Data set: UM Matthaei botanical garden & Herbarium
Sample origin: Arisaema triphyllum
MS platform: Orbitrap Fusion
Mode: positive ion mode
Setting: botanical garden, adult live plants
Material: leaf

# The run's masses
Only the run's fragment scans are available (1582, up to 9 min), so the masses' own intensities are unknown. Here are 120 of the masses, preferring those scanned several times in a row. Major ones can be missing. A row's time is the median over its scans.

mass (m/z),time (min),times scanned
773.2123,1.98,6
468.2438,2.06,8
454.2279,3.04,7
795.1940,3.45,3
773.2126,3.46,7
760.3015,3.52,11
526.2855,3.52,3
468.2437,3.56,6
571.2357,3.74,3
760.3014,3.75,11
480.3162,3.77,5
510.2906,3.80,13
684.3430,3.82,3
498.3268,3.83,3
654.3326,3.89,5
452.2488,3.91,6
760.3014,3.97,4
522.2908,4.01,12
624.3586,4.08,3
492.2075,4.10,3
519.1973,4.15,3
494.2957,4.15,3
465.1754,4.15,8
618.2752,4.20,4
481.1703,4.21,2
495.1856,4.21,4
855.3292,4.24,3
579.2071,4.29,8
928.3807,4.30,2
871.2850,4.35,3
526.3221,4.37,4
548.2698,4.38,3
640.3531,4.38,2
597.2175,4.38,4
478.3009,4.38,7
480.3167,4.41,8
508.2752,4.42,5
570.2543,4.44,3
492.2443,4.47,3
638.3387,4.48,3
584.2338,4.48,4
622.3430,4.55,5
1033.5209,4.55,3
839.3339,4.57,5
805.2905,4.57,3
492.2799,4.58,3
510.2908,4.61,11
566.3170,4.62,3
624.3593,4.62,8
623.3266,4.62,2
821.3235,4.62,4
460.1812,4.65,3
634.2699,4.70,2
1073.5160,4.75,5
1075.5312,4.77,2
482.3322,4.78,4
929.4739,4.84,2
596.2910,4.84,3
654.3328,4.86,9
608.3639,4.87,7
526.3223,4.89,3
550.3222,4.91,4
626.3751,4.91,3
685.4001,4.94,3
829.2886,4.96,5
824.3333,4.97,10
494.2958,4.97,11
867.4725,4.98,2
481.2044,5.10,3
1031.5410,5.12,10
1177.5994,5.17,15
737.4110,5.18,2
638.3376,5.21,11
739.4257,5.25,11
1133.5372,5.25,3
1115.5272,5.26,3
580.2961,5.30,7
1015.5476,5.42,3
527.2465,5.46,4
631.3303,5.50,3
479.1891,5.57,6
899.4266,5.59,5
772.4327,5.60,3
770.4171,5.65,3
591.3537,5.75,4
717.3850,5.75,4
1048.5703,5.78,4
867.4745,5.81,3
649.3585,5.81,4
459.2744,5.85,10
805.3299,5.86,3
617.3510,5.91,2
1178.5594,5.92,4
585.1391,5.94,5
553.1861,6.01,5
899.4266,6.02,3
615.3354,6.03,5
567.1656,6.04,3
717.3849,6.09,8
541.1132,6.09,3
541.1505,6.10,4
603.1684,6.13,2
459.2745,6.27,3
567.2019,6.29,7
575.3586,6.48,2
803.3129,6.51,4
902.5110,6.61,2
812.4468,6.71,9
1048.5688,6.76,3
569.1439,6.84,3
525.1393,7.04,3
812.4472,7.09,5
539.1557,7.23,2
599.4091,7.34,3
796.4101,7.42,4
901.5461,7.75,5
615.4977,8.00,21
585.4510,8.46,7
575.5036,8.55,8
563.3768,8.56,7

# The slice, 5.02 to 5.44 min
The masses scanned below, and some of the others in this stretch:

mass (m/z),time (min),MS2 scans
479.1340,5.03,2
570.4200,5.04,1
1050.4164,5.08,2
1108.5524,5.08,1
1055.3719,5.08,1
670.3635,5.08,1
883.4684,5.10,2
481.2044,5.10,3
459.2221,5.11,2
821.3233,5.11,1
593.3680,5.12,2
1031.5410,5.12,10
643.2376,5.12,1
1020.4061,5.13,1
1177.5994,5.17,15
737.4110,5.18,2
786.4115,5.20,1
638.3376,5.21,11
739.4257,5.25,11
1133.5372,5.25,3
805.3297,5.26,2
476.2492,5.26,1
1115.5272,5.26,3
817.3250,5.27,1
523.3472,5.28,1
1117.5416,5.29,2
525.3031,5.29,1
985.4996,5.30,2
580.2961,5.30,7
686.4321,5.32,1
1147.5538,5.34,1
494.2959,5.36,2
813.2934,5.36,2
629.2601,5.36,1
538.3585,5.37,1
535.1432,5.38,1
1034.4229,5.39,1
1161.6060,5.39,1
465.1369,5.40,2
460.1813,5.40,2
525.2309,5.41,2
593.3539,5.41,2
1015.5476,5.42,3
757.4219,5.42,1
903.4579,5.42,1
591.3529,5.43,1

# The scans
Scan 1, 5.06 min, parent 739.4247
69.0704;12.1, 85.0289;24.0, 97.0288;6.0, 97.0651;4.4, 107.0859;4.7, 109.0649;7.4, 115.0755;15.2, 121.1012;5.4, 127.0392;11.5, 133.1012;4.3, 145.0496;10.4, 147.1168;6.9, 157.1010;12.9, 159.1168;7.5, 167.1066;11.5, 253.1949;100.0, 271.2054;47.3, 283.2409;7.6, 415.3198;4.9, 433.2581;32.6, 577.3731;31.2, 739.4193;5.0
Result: Tentatively CC(CCC1(O)OC2CC3C4CC=C5CC(OC6OC(CO)C(O)C(O)C6O)CCC5(C)C4CCC3(C)C2C1C)COC1OC(CO)C(O)C(O)C1O or a related isomer (C39H64O14, [M+H-H2O]+). (p = 0.51). Class: Steroids and steroid derivatives.
Assigned peaks:
  m/z 739.4193 C39H63O13+ precursor
  m/z 577.3731 C33H53O8+
  m/z 433.2581 C25H37O6+
  m/z 415.3198 C27H43O3+
  m/z 283.2409 C21H31+
  m/z 271.2054 C19H27O+
  m/z 253.1949 C19H25+
  m/z 167.1066 C10H15O2+
  m/z 159.1168 C12H15+
  m/z 157.1010 C12H13+
  m/z 147.1168 C11H15+
  m/z 145.0496 C6H9O4+
  m/z 133.1012 C10H13+
  m/z 127.0392 C6H7O3+
  m/z 121.1012 C9H13+
  m/z 115.0755 C6H11O2+
  m/z 109.0649 C7H9O+
  m/z 107.0859 C8H11+
  m/z 97.0651 C6H9O+
  m/z 97.0288 C5H5O2+
  m/z 85.0289 C4H5O2+
  m/z 69.0704 C5H9+
Structure candidates, most likely first:
  CC(CCC1(O)OC2CC3C4CC=C5CC(OC6OC(CO)C(O)C(O)C6O)CCC5(C)C4CCC3(C)C2C1C)COC1OC(CO)C(O)C(O)C1O as [M+H-H2O]+: 13%
  Funkioside C, CC1CCC2(OC1)OC1CC3C4CC=C5CC(OC6OC(CO)C(OC7OC(CO)C(O)C(O)C7O)C(O)C6O)CCC5(C)C4CCC3(C)C1C2C as [M+H]+: 13%
  Melongoside F, CC1CCC2(OC1)OC1CC3C4CC=C5CC(OC6OC(CO)C(O)C(O)C6OC6OC(CO)C(O)C(O)C6O)CCC5(C)C4CCC3(C)C1C2C as [M+H]+: 7%
  CC1CCC2(OC1)OC1CC3C4CC=C5CC(OC6OC(CO)C(O)C(OC7OC(CO)C(O)C(O)C7O)C6O)CCC5(C)C4CCC3(C)C1C2C as [M+H]+: 4%
  other: 63%

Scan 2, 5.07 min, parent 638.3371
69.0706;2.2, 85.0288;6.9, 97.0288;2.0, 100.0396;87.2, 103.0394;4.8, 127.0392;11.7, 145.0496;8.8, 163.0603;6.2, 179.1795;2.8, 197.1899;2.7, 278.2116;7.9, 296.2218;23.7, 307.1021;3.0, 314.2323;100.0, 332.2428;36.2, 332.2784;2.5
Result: Tentative composition C29H52NO14+. (p = 0.68).
Assigned peaks:
  m/z 332.2428 C17H34NO5+
  m/z 314.2323 C17H32NO4+
  m/z 296.2218 C17H30NO3+
  m/z 278.2116 C17H28NO2+
  m/z 163.0603 C6H11O5+
  m/z 145.0496 C6H9O4+
  m/z 127.0392 C6H7O3+
  m/z 103.0394 C4H7O3+
  m/z 100.0396 C4H6NO2+
  m/z 85.0288 C4H5O2+

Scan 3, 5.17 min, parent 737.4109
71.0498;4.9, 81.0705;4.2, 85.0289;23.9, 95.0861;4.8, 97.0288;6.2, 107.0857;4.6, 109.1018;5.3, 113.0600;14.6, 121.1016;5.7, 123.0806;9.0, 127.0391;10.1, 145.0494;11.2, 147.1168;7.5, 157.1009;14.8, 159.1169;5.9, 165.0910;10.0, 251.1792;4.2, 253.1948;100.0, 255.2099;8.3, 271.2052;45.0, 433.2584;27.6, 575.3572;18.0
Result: Ion C39H61O13+, likely [M+H]+ of C39H60O13; structure open. (p = 0.76). Class: Steroids and steroid derivatives.
Assigned peaks:
  m/z 575.3572 C33H51O8+
  m/z 433.2584 C25H37O6+
  m/z 271.2052 C19H27O+
  m/z 255.2099 C19H27+
  m/z 253.1948 C19H25+
  m/z 251.1792 C19H23+
  m/z 165.0910 C10H13O2+
  m/z 159.1169 C12H15+
  m/z 157.1009 C12H13+
  m/z 147.1168 C11H15+
  m/z 145.0494 C6H9O4+
  m/z 127.0391 C6H7O3+
  m/z 123.0806 C8H11O+
  m/z 121.1016 C9H13+
  m/z 113.0600 C6H9O2+
  m/z 109.1018 C8H13+
  m/z 107.0857 C8H11+
  m/z 97.0288 C5H5O2+
  m/z 95.0861 C7H11+
  m/z 85.0289 C4H5O2+
  m/z 81.0705 C6H9+
  m/z 71.0498 C4H7O+

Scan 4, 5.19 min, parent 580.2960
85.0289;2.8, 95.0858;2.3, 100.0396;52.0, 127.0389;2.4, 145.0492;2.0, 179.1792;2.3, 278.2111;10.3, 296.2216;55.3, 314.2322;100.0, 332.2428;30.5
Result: Tentative composition C26H46NO13+. (p = 0.51).
Assigned peaks:
  m/z 332.2428 C17H34NO5+
  m/z 314.2322 C17H32NO4+
  m/z 296.2216 C17H30NO3+
  m/z 278.2111 C17H28NO2+

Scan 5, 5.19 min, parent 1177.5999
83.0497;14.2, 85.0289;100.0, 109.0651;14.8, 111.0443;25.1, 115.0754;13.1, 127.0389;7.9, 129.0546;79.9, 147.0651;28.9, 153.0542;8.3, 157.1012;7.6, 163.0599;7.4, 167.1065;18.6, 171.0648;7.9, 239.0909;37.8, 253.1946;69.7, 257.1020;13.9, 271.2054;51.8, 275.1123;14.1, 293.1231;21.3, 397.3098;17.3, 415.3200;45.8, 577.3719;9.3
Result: The ion is C57H93O25+. (p = 1.00). Class: Steroids and steroid derivatives.
Assigned peaks:
  m/z 415.3200 C27H43O3+
  m/z 397.3098 C27H41O2+
  m/z 293.1231 C12H21O8+
  m/z 275.1123 C12H19O7+
  m/z 271.2054 C19H27O+
  m/z 257.1020 C12H17O6+
  m/z 253.1946 C19H25+
  m/z 239.0909 C12H15O5+
  m/z 171.0648 C8H11O4+
  m/z 167.1065 C10H15O2+
  m/z 163.0599 C6H11O5+
  m/z 157.1012 C12H13+
  m/z 153.0542 C8H9O3+
  m/z 147.0651 C6H11O4+
  m/z 129.0546 C6H9O3+
  m/z 127.0389 C6H7O3+
  m/z 115.0754 C6H11O2+
  m/z 111.0443 C6H7O2+
  m/z 109.0651 C7H9O+
  m/z 85.0289 C4H5O2+
  m/z 83.0497 C5H7O+

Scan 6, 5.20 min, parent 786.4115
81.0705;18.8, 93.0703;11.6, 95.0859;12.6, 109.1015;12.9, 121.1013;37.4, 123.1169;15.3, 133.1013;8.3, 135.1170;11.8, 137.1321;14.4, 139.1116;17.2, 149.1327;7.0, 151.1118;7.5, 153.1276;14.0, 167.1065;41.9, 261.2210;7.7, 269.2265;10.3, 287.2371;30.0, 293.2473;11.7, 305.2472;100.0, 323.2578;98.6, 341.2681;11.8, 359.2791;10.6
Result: By mass alone: 153.1276 C10H17O+, 151.1118 C10H15O+, 149.1327 C11H17+, 139.1116 C9H15O+, 137.1321 C10H17+, 135.1170 C10H15+, 133.1013 C10H13+, 123.1169 C9H15+, 121.1013 C9H13+, 109.1015 C8H13+, 95.0859 C7H11+, 93.0703 C7H9+, 81.0705 C6H9+.

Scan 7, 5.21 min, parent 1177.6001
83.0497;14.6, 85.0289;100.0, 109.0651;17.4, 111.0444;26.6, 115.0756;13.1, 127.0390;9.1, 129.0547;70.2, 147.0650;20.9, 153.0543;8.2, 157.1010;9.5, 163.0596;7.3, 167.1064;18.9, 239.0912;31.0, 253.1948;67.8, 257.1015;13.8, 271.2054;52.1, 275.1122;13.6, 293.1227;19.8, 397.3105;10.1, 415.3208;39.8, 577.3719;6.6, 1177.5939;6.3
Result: The ion is C57H93O25+. (p = 1.00). Class: Steroids and steroid derivatives.
Assigned peaks:
  m/z 1177.5939 C57H93O25+ precursor
  m/z 415.3208 C27H43O3+
  m/z 397.3105 C27H41O2+
  m/z 293.1227 C12H21O8+
  m/z 275.1122 C12H19O7+
  m/z 271.2054 C19H27O+
  m/z 257.1015 C12H17O6+
  m/z 253.1948 C19H25+
  m/z 239.0912 C12H15O5+
  m/z 167.1064 C10H15O2+
  m/z 163.0596 C6H11O5+
  m/z 157.1010 C12H13+
  m/z 153.0543 C8H9O3+
  m/z 147.0650 C6H11O4+
  m/z 129.0547 C6H9O3+
  m/z 127.0390 C6H7O3+
  m/z 115.0756 C6H11O2+
  m/z 111.0444 C6H7O2+
  m/z 109.0651 C7H9O+
  m/z 85.0289 C4H5O2+
  m/z 83.0497 C5H7O+

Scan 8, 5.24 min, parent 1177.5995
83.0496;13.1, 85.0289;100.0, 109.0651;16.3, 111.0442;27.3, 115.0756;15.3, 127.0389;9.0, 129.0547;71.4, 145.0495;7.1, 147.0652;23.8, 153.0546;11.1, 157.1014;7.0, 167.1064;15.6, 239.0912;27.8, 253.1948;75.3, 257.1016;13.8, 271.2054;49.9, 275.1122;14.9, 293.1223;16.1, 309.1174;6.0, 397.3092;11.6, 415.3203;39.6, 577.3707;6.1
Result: The ion is C57H93O25+. (p = 1.00). Class: Steroids and steroid derivatives.
Assigned peaks:
  m/z 415.3203 C27H43O3+
  m/z 397.3092 C27H41O2+
  m/z 309.1174 C12H21O9+
  m/z 293.1223 C12H21O8+
  m/z 275.1122 C12H19O7+
  m/z 271.2054 C19H27O+
  m/z 257.1016 C12H17O6+
  m/z 253.1948 C19H25+
  m/z 239.0912 C12H15O5+
  m/z 167.1064 C10H15O2+
  m/z 157.1014 C12H13+
  m/z 153.0546 C8H9O3+
  m/z 147.0652 C6H11O4+
  m/z 145.0495 C6H9O4+
  m/z 129.0547 C6H9O3+
  m/z 127.0389 C6H7O3+
  m/z 115.0756 C6H11O2+
  m/z 111.0442 C6H7O2+
  m/z 109.0651 C7H9O+
  m/z 85.0289 C4H5O2+
  m/z 83.0496 C5H7O+

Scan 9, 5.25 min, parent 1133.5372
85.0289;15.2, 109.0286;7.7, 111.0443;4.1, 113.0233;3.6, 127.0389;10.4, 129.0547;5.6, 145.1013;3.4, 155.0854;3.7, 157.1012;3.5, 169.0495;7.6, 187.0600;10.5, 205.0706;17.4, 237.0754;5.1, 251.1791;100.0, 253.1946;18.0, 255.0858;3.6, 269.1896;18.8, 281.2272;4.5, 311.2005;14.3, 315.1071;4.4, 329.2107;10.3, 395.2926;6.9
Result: The ion is C54H85O25+. (p = 0.94). Class: Steroids and steroid derivatives.
Assigned peaks:
  m/z 329.2107 C21H29O3+
  m/z 315.1071 C14H19O8+
  m/z 311.2005 C21H27O2+
  m/z 281.2272 C21H29+
  m/z 269.1896 C19H25O+
  m/z 253.1946 C19H25+
  m/z 251.1791 C19H23+
  m/z 237.0754 C12H13O5+
  m/z 205.0706 C8H13O6+
  m/z 187.0600 C8H11O5+
  m/z 169.0495 C8H9O4+
  m/z 129.0547 C6H9O3+
  m/z 127.0389 C6H7O3+
  m/z 111.0443 C6H7O2+
  m/z 109.0286 C6H5O2+
  m/z 85.0289 C4H5O2+

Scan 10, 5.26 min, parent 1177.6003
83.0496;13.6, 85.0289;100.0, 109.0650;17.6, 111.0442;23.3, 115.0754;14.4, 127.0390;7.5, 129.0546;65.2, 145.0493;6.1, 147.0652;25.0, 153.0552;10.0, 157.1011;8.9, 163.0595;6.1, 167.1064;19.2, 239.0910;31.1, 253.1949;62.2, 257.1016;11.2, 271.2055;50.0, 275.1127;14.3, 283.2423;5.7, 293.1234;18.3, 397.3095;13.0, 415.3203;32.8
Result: The ion is C57H93O25+. (p = 1.00). Class: Steroids and steroid derivatives.
Assigned peaks:
  m/z 415.3203 C27H43O3+
  m/z 397.3095 C27H41O2+
  m/z 293.1234 C12H21O8+
  m/z 283.2423 C21H31+
  m/z 275.1127 C12H19O7+
  m/z 271.2055 C19H27O+
  m/z 257.1016 C12H17O6+
  m/z 253.1949 C19H25+
  m/z 239.0910 C12H15O5+
  m/z 167.1064 C10H15O2+
  m/z 163.0595 C6H11O5+
  m/z 157.1011 C12H13+
  m/z 153.0552 C8H9O3+
  m/z 147.0652 C6H11O4+
  m/z 145.0493 C6H9O4+
  m/z 129.0546 C6H9O3+
  m/z 127.0390 C6H7O3+
  m/z 115.0754 C6H11O2+
  m/z 111.0442 C6H7O2+
  m/z 109.0650 C7H9O+
  m/z 85.0289 C4H5O2+
  m/z 83.0496 C5H7O+

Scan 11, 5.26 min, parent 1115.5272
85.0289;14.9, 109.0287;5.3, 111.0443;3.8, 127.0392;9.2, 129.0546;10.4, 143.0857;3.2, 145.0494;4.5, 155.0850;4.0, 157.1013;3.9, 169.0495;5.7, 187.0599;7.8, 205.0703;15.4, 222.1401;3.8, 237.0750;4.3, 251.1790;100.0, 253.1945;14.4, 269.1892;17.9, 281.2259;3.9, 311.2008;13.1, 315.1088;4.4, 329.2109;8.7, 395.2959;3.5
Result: The ion is C54H83O24+. Another ion of the same compound would help confirm this. (p = 0.91).
Assigned peaks:
  m/z 329.2109 C21H29O3+
  m/z 311.2008 C21H27O2+
  m/z 269.1892 C19H25O+
  m/z 253.1945 C19H25+
  m/z 251.1790 C19H23+
  m/z 237.0750 C12H13O5+
  m/z 205.0703 C8H13O6+
  m/z 187.0599 C8H11O5+
  m/z 169.0495 C8H9O4+
  m/z 145.0494 C6H9O4+
  m/z 129.0546 C6H9O3+
  m/z 127.0392 C6H7O3+
  m/z 109.0287 C6H5O2+
  m/z 85.0289 C4H5O2+

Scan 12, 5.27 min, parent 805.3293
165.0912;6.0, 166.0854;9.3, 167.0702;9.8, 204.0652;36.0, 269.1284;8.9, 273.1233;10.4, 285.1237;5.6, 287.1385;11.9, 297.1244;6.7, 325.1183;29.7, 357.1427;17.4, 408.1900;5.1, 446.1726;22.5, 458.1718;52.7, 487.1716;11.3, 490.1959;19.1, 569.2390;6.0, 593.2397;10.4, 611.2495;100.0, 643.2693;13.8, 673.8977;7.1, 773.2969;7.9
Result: C41H48N4O13, [M+H]+: Ep-PxB-5 or an isomer (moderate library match). C=CC1=C(C)C(=Cc2[nH]c(C3c4[nH]c(Cc5[nH]c(C=O)c(C)c5CCOC5OC(CO)C(O)C(O)C5O)c(C)c4C(=O)C3C(=O)OC)c(CCC(=O)O)c2C)NC1=O.
Assigned peaks:
  m/z 643.2693 C39H37N3O6+•
  m/z 490.1959 C27H28N3O6+
  m/z 487.1716 C24H27N2O9+
  m/z 458.1718 C26H24N3O5+
  m/z 357.1427 C16H23NO8+•
  m/z 325.1183 C18H17N2O4+
  m/z 297.1244 C17H17N2O3+
  m/z 287.1385 C16H19N2O3+
  m/z 273.1233 C15H17N2O3+
  m/z 269.1284 C16H17N2O2+
  m/z 204.0652 C11H10NO3+
  m/z 166.0854 C9H12NO2+

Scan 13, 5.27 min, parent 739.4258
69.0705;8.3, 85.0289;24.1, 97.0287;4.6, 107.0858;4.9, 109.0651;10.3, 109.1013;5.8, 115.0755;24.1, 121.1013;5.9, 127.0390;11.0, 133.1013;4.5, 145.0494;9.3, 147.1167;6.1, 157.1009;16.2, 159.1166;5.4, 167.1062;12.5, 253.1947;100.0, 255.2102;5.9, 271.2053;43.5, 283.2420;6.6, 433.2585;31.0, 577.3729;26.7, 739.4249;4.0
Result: The ion is C39H63O13+. (p = 0.92). Class: Steroids and steroid derivatives.
Assigned peaks:
  m/z 739.4249 C39H63O13+ precursor
  m/z 577.3729 C33H53O8+
  m/z 433.2585 C25H37O6+
  m/z 283.2420 C21H31+
  m/z 271.2053 C19H27O+
  m/z 255.2102 C19H27+
  m/z 253.1947 C19H25+
  m/z 167.1062 C10H15O2+
  m/z 159.1166 C12H15+
  m/z 157.1009 C12H13+
  m/z 147.1167 C11H15+
  m/z 145.0494 C6H9O4+
  m/z 133.1013 C10H13+
  m/z 127.0390 C6H7O3+
  m/z 121.1013 C9H13+
  m/z 115.0755 C6H11O2+
  m/z 109.1013 C8H13+
  m/z 109.0651 C7H9O+
  m/z 107.0858 C8H11+
  m/z 97.0287 C5H5O2+
  m/z 85.0289 C4H5O2+
  m/z 69.0705 C5H9+

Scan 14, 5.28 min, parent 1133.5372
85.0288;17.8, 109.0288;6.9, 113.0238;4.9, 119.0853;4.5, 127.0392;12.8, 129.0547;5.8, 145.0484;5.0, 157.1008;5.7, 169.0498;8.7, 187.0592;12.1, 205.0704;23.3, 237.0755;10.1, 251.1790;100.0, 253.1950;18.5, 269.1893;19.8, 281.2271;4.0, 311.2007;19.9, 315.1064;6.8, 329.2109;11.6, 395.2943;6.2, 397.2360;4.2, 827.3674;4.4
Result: The ion is C54H85O25+. (p = 0.94). Class: Steroids and steroid derivatives.
Assigned peaks:
  m/z 827.3674 C40H59O18+
  m/z 397.2360 C25H33O4+
  m/z 395.2943 C27H39O2+
  m/z 329.2109 C21H29O3+
  m/z 315.1064 C14H19O8+
  m/z 311.2007 C21H27O2+
  m/z 281.2271 C21H29+
  m/z 269.1893 C19H25O+
  m/z 253.1950 C19H25+
  m/z 251.1790 C19H23+
  m/z 237.0755 C12H13O5+
  m/z 205.0704 C8H13O6+
  m/z 187.0592 C8H11O5+
  m/z 169.0498 C8H9O4+
  m/z 157.1008 C12H13+
  m/z 129.0547 C6H9O3+
  m/z 127.0392 C6H7O3+
  m/z 119.0853 C9H11+
  m/z 113.0238 C5H5O3+
  m/z 109.0288 C6H5O2+
  m/z 85.0288 C4H5O2+

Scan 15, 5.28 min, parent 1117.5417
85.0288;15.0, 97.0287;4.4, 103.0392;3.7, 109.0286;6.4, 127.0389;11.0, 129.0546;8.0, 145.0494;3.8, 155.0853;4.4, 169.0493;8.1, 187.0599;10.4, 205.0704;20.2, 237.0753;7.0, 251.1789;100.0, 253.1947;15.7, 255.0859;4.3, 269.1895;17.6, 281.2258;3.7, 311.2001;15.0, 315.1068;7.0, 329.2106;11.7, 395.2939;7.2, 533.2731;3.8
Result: The ion is C54H85O24+. (p = 0.98). Class: Steroids and steroid derivatives.
Assigned peaks:
  m/z 395.2939 C27H39O2+
  m/z 329.2106 C21H29O3+
  m/z 315.1068 C14H19O8+
  m/z 311.2001 C21H27O2+
  m/z 269.1895 C19H25O+
  m/z 255.0859 C12H15O6+
  m/z 253.1947 C19H25+
  m/z 251.1789 C19H23+
  m/z 237.0753 C12H13O5+
  m/z 205.0704 C8H13O6+
  m/z 187.0599 C8H11O5+
  m/z 169.0493 C8H9O4+
  m/z 155.0853 C12H11+
  m/z 129.0546 C6H9O3+
  m/z 127.0389 C6H7O3+
  m/z 109.0286 C6H5O2+
  m/z 97.0287 C5H5O2+
  m/z 85.0288 C4H5O2+

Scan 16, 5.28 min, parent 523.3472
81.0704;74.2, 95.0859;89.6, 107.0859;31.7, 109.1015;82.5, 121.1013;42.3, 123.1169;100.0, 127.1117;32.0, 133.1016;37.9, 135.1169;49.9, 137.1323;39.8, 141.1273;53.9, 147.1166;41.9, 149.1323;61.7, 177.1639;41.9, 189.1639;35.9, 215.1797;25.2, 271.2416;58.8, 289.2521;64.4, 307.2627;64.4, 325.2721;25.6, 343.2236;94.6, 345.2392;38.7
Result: By mass alone: 149.1323 C11H17+, 147.1166 C11H15+, 141.1273 C9H17O+, 137.1323 C10H17+, 135.1169 C10H15+, 133.1016 C10H13+, 127.1117 C8H15O+, 123.1169 C9H15+, 121.1013 C9H13+, 109.1015 C8H13+, 107.0859 C8H11+, 95.0859 C7H11+, 81.0704 C6H9+.

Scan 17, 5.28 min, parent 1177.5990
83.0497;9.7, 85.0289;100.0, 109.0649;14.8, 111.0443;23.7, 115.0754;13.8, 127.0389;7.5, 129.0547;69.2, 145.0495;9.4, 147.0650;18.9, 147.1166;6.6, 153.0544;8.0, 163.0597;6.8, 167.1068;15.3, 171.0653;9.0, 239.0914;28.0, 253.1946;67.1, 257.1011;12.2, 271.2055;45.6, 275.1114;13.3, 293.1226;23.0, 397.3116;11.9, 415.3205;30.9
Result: The ion is C57H93O25+. (p = 1.00). Class: Steroids and steroid derivatives.
Assigned peaks:
  m/z 415.3205 C27H43O3+
  m/z 397.3116 C27H41O2+
  m/z 293.1226 C12H21O8+
  m/z 275.1114 C12H19O7+
  m/z 271.2055 C19H27O+
  m/z 257.1011 C12H17O6+
  m/z 253.1946 C19H25+
  m/z 239.0914 C12H15O5+
  m/z 171.0653 C8H11O4+
  m/z 167.1068 C10H15O2+
  m/z 163.0597 C6H11O5+
  m/z 153.0544 C8H9O3+
  m/z 147.1166 C11H15+
  m/z 147.0650 C6H11O4+
  m/z 145.0495 C6H9O4+
  m/z 129.0547 C6H9O3+
  m/z 127.0389 C6H7O3+
  m/z 115.0754 C6H11O2+
  m/z 111.0443 C6H7O2+
  m/z 109.0649 C7H9O+
  m/z 85.0289 C4H5O2+
  m/z 83.0497 C5H7O+

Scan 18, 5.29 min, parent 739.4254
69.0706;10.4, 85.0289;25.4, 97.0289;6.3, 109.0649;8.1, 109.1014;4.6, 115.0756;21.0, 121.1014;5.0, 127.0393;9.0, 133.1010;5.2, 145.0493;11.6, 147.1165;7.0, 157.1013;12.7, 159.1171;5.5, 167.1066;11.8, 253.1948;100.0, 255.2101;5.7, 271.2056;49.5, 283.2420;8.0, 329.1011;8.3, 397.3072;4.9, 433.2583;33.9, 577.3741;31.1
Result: The ion is C39H63O13+. (p = 0.92). Class: Steroids and steroid derivatives.
Assigned peaks:
  m/z 577.3741 C33H53O8+
  m/z 433.2583 C25H37O6+
  m/z 329.1011 C18H17O6+
  m/z 283.2420 C21H31+
  m/z 271.2056 C19H27O+
  m/z 255.2101 C19H27+
  m/z 253.1948 C19H25+
  m/z 167.1066 C10H15O2+
  m/z 159.1171 C12H15+
  m/z 157.1013 C12H13+
  m/z 147.1165 C11H15+
  m/z 145.0493 C6H9O4+
  m/z 133.1010 C10H13+
  m/z 127.0393 C6H7O3+
  m/z 121.1014 C9H13+
  m/z 115.0756 C6H11O2+
  m/z 109.1014 C8H13+
  m/z 109.0649 C7H9O+
  m/z 97.0289 C5H5O2+
  m/z 85.0289 C4H5O2+
  m/z 69.0706 C5H9+

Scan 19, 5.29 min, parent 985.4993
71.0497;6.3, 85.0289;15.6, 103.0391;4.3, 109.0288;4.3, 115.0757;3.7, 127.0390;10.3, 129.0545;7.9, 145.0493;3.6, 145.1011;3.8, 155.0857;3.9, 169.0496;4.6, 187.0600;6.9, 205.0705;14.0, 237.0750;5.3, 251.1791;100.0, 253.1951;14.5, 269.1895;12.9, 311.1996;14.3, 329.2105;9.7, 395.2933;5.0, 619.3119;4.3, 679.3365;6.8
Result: Ion C49H77O20+, likely [M+H]+ of C49H76O20; structure open. (p = 0.86). Class: Steroids and steroid derivatives.
Assigned peaks:
  m/z 679.3365 C28H55O18+
  m/z 619.3119 C33H47O11+
  m/z 395.2933 C27H39O2+
  m/z 329.2105 C21H29O3+
  m/z 311.1996 C21H27O2+
  m/z 269.1895 C19H25O+
  m/z 253.1951 C19H25+
  m/z 251.1791 C19H23+
  m/z 237.0750 C12H13O5+
  m/z 205.0705 C8H13O6+
  m/z 187.0600 C8H11O5+
  m/z 169.0496 C8H9O4+
  m/z 129.0545 C6H9O3+
  m/z 127.0390 C6H7O3+
  m/z 109.0288 C6H5O2+
  m/z 103.0391 C4H7O3+
  m/z 85.0289 C4H5O2+
  m/z 71.0497 C4H7O+

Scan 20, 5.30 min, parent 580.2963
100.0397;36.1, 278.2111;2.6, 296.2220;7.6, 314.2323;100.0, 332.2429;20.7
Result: Tentative composition C26H46NO13+. (p = 0.51).
Assigned peaks:
  m/z 332.2429 C17H34NO5+
  m/z 314.2323 C17H32NO4+
  m/z 296.2220 C17H30NO3+

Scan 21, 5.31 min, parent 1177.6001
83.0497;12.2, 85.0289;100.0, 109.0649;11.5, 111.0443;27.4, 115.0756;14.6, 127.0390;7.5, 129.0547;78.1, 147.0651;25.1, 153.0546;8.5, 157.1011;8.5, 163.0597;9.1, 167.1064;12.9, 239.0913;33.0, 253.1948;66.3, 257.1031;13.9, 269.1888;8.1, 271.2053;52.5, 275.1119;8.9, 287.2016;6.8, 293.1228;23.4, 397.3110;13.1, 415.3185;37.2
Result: The ion is C57H93O25+. (p = 1.00). Class: Steroids and steroid derivatives.
Assigned peaks:
  m/z 397.3110 C27H41O2+
  m/z 293.1228 C12H21O8+
  m/z 287.2016 C19H27O2+
  m/z 275.1119 C12H19O7+
  m/z 271.2053 C19H27O+
  m/z 269.1888 C19H25O+
  m/z 253.1948 C19H25+
  m/z 239.0913 C12H15O5+
  m/z 167.1064 C10H15O2+
  m/z 163.0597 C6H11O5+
  m/z 157.1011 C12H13+
  m/z 153.0546 C8H9O3+
  m/z 147.0651 C6H11O4+
  m/z 129.0547 C6H9O3+
  m/z 127.0390 C6H7O3+
  m/z 115.0756 C6H11O2+
  m/z 111.0443 C6H7O2+
  m/z 109.0649 C7H9O+
  m/z 85.0289 C4H5O2+
  m/z 83.0497 C5H7O+

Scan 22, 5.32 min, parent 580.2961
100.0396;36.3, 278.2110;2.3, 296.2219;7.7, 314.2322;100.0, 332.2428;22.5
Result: Tentative composition C26H46NO13+. (p = 0.51).
Assigned peaks:
  m/z 332.2428 C17H34NO5+
  m/z 314.2322 C17H32NO4+
  m/z 296.2219 C17H30NO3+

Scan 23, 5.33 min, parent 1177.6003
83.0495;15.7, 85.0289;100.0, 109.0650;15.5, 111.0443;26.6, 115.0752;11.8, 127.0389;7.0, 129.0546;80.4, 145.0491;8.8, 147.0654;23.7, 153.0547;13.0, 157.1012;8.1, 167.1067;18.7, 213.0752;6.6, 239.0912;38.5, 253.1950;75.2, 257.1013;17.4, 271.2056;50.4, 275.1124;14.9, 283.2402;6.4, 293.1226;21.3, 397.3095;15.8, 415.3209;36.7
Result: The ion is C57H93O25+. (p = 1.00). Class: Steroids and steroid derivatives.
Assigned peaks:
  m/z 415.3209 C27H43O3+
  m/z 397.3095 C27H41O2+
  m/z 293.1226 C12H21O8+
  m/z 275.1124 C12H19O7+
  m/z 271.2056 C19H27O+
  m/z 257.1013 C12H17O6+
  m/z 253.1950 C19H25+
  m/z 239.0912 C12H15O5+
  m/z 213.0752 C10H13O5+
  m/z 167.1067 C10H15O2+
  m/z 157.1012 C12H13+
  m/z 153.0547 C8H9O3+
  m/z 147.0654 C6H11O4+
  m/z 145.0491 C6H9O4+
  m/z 129.0546 C6H9O3+
  m/z 127.0389 C6H7O3+
  m/z 115.0752 C6H11O2+
  m/z 111.0443 C6H7O2+
  m/z 109.0650 C7H9O+
  m/z 85.0289 C4H5O2+
  m/z 83.0495 C5H7O+

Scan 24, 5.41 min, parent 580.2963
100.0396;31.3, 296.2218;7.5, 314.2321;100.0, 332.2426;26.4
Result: Tentative composition C26H46NO13+. (p = 0.51).
Assigned peaks:
  m/z 332.2426 C17H34NO5+
  m/z 314.2321 C17H32NO4+
  m/z 296.2218 C17H30NO3+

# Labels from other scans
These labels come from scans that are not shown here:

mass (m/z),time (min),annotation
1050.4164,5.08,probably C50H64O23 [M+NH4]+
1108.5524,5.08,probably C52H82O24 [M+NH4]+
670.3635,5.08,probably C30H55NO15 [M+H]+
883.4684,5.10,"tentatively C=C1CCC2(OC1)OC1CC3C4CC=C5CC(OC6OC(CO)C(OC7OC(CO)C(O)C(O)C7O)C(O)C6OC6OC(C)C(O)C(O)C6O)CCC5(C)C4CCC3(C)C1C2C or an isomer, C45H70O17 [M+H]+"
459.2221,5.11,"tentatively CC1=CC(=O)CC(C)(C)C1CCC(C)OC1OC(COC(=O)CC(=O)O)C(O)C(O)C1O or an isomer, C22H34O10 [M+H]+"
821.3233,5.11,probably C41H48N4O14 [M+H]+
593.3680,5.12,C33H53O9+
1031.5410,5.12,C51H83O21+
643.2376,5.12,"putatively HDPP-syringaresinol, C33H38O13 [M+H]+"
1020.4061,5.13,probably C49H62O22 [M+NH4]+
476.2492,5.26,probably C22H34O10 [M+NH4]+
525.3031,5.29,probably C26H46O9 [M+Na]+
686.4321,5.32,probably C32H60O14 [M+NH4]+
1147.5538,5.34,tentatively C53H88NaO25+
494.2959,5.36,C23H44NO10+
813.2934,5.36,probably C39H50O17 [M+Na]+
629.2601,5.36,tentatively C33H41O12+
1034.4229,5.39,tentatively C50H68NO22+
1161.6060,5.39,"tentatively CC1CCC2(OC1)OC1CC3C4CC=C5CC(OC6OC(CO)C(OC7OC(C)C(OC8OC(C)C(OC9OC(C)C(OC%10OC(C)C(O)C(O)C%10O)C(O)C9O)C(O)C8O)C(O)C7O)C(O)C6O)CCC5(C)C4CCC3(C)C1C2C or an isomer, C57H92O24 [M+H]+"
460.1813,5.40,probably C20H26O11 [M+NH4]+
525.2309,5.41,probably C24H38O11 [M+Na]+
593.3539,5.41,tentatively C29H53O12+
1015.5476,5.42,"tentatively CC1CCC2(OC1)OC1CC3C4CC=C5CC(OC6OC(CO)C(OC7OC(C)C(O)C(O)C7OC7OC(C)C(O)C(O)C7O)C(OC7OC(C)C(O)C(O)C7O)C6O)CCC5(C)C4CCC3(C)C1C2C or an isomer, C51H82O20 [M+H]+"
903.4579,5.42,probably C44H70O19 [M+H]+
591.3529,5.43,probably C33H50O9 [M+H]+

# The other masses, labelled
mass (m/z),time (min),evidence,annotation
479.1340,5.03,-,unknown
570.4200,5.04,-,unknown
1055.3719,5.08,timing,probably [M+Na]+ of the molecule that gives 1050.4164 (C50H64O23)
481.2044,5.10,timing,probably [M+Na]+ of the molecule that gives 459.2221 (C22H34O10)
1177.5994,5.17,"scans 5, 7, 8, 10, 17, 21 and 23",C57H93O25+
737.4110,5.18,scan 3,probably C39H60O13 [M+H]+
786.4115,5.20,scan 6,unknown
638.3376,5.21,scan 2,tentatively C29H52NO14+
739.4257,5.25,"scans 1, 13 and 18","tentatively CC(CCC1(O)OC2CC3C4CC=C5CC(OC6OC(CO)C(O)C(O)C6O)CCC5(C)C4CCC3(C)C2C1C)COC1OC(CO)C(O)C(O)C1O or an isomer, C39H64O14 [M+H-H2O]+"
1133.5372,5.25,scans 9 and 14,C54H85O25+
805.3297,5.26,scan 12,"tentatively Ep-PxB-5 or an isomer, C41H48N4O13 [M+H]+"
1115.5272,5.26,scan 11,probably C54H83O24+
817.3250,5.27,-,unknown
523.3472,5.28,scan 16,unknown
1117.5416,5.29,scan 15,C54H85O24+
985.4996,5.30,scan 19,probably C49H76O20 [M+H]+
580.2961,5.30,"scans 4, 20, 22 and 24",tentatively C26H46NO13+
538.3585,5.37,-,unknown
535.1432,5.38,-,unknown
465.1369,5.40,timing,probably [M+Na]+ of the molecule that gives 460.1813 (C20H26O11)
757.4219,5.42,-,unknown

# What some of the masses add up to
- At 5.08 min, 2 masses probably come from one molecule, C50H64O23: 1050.4164 [M+NH4]+ and 1055.3719 [M+Na]+.
- At 5.11 min, 2 masses probably come from one molecule, tentatively CC1=CC(=O)CC(C)(C)C1CCC(C)OC1OC(COC(=O)CC(=O)O)C(O)C(O)C1O or an isomer (C22H34O10): 459.2221 [M+H]+ and 481.2044 [M+Na]+.
- At 5.40 min, 2 masses probably come from one molecule, C20H26O11: 460.1813 [M+NH4]+ and 465.1369 [M+Na]+.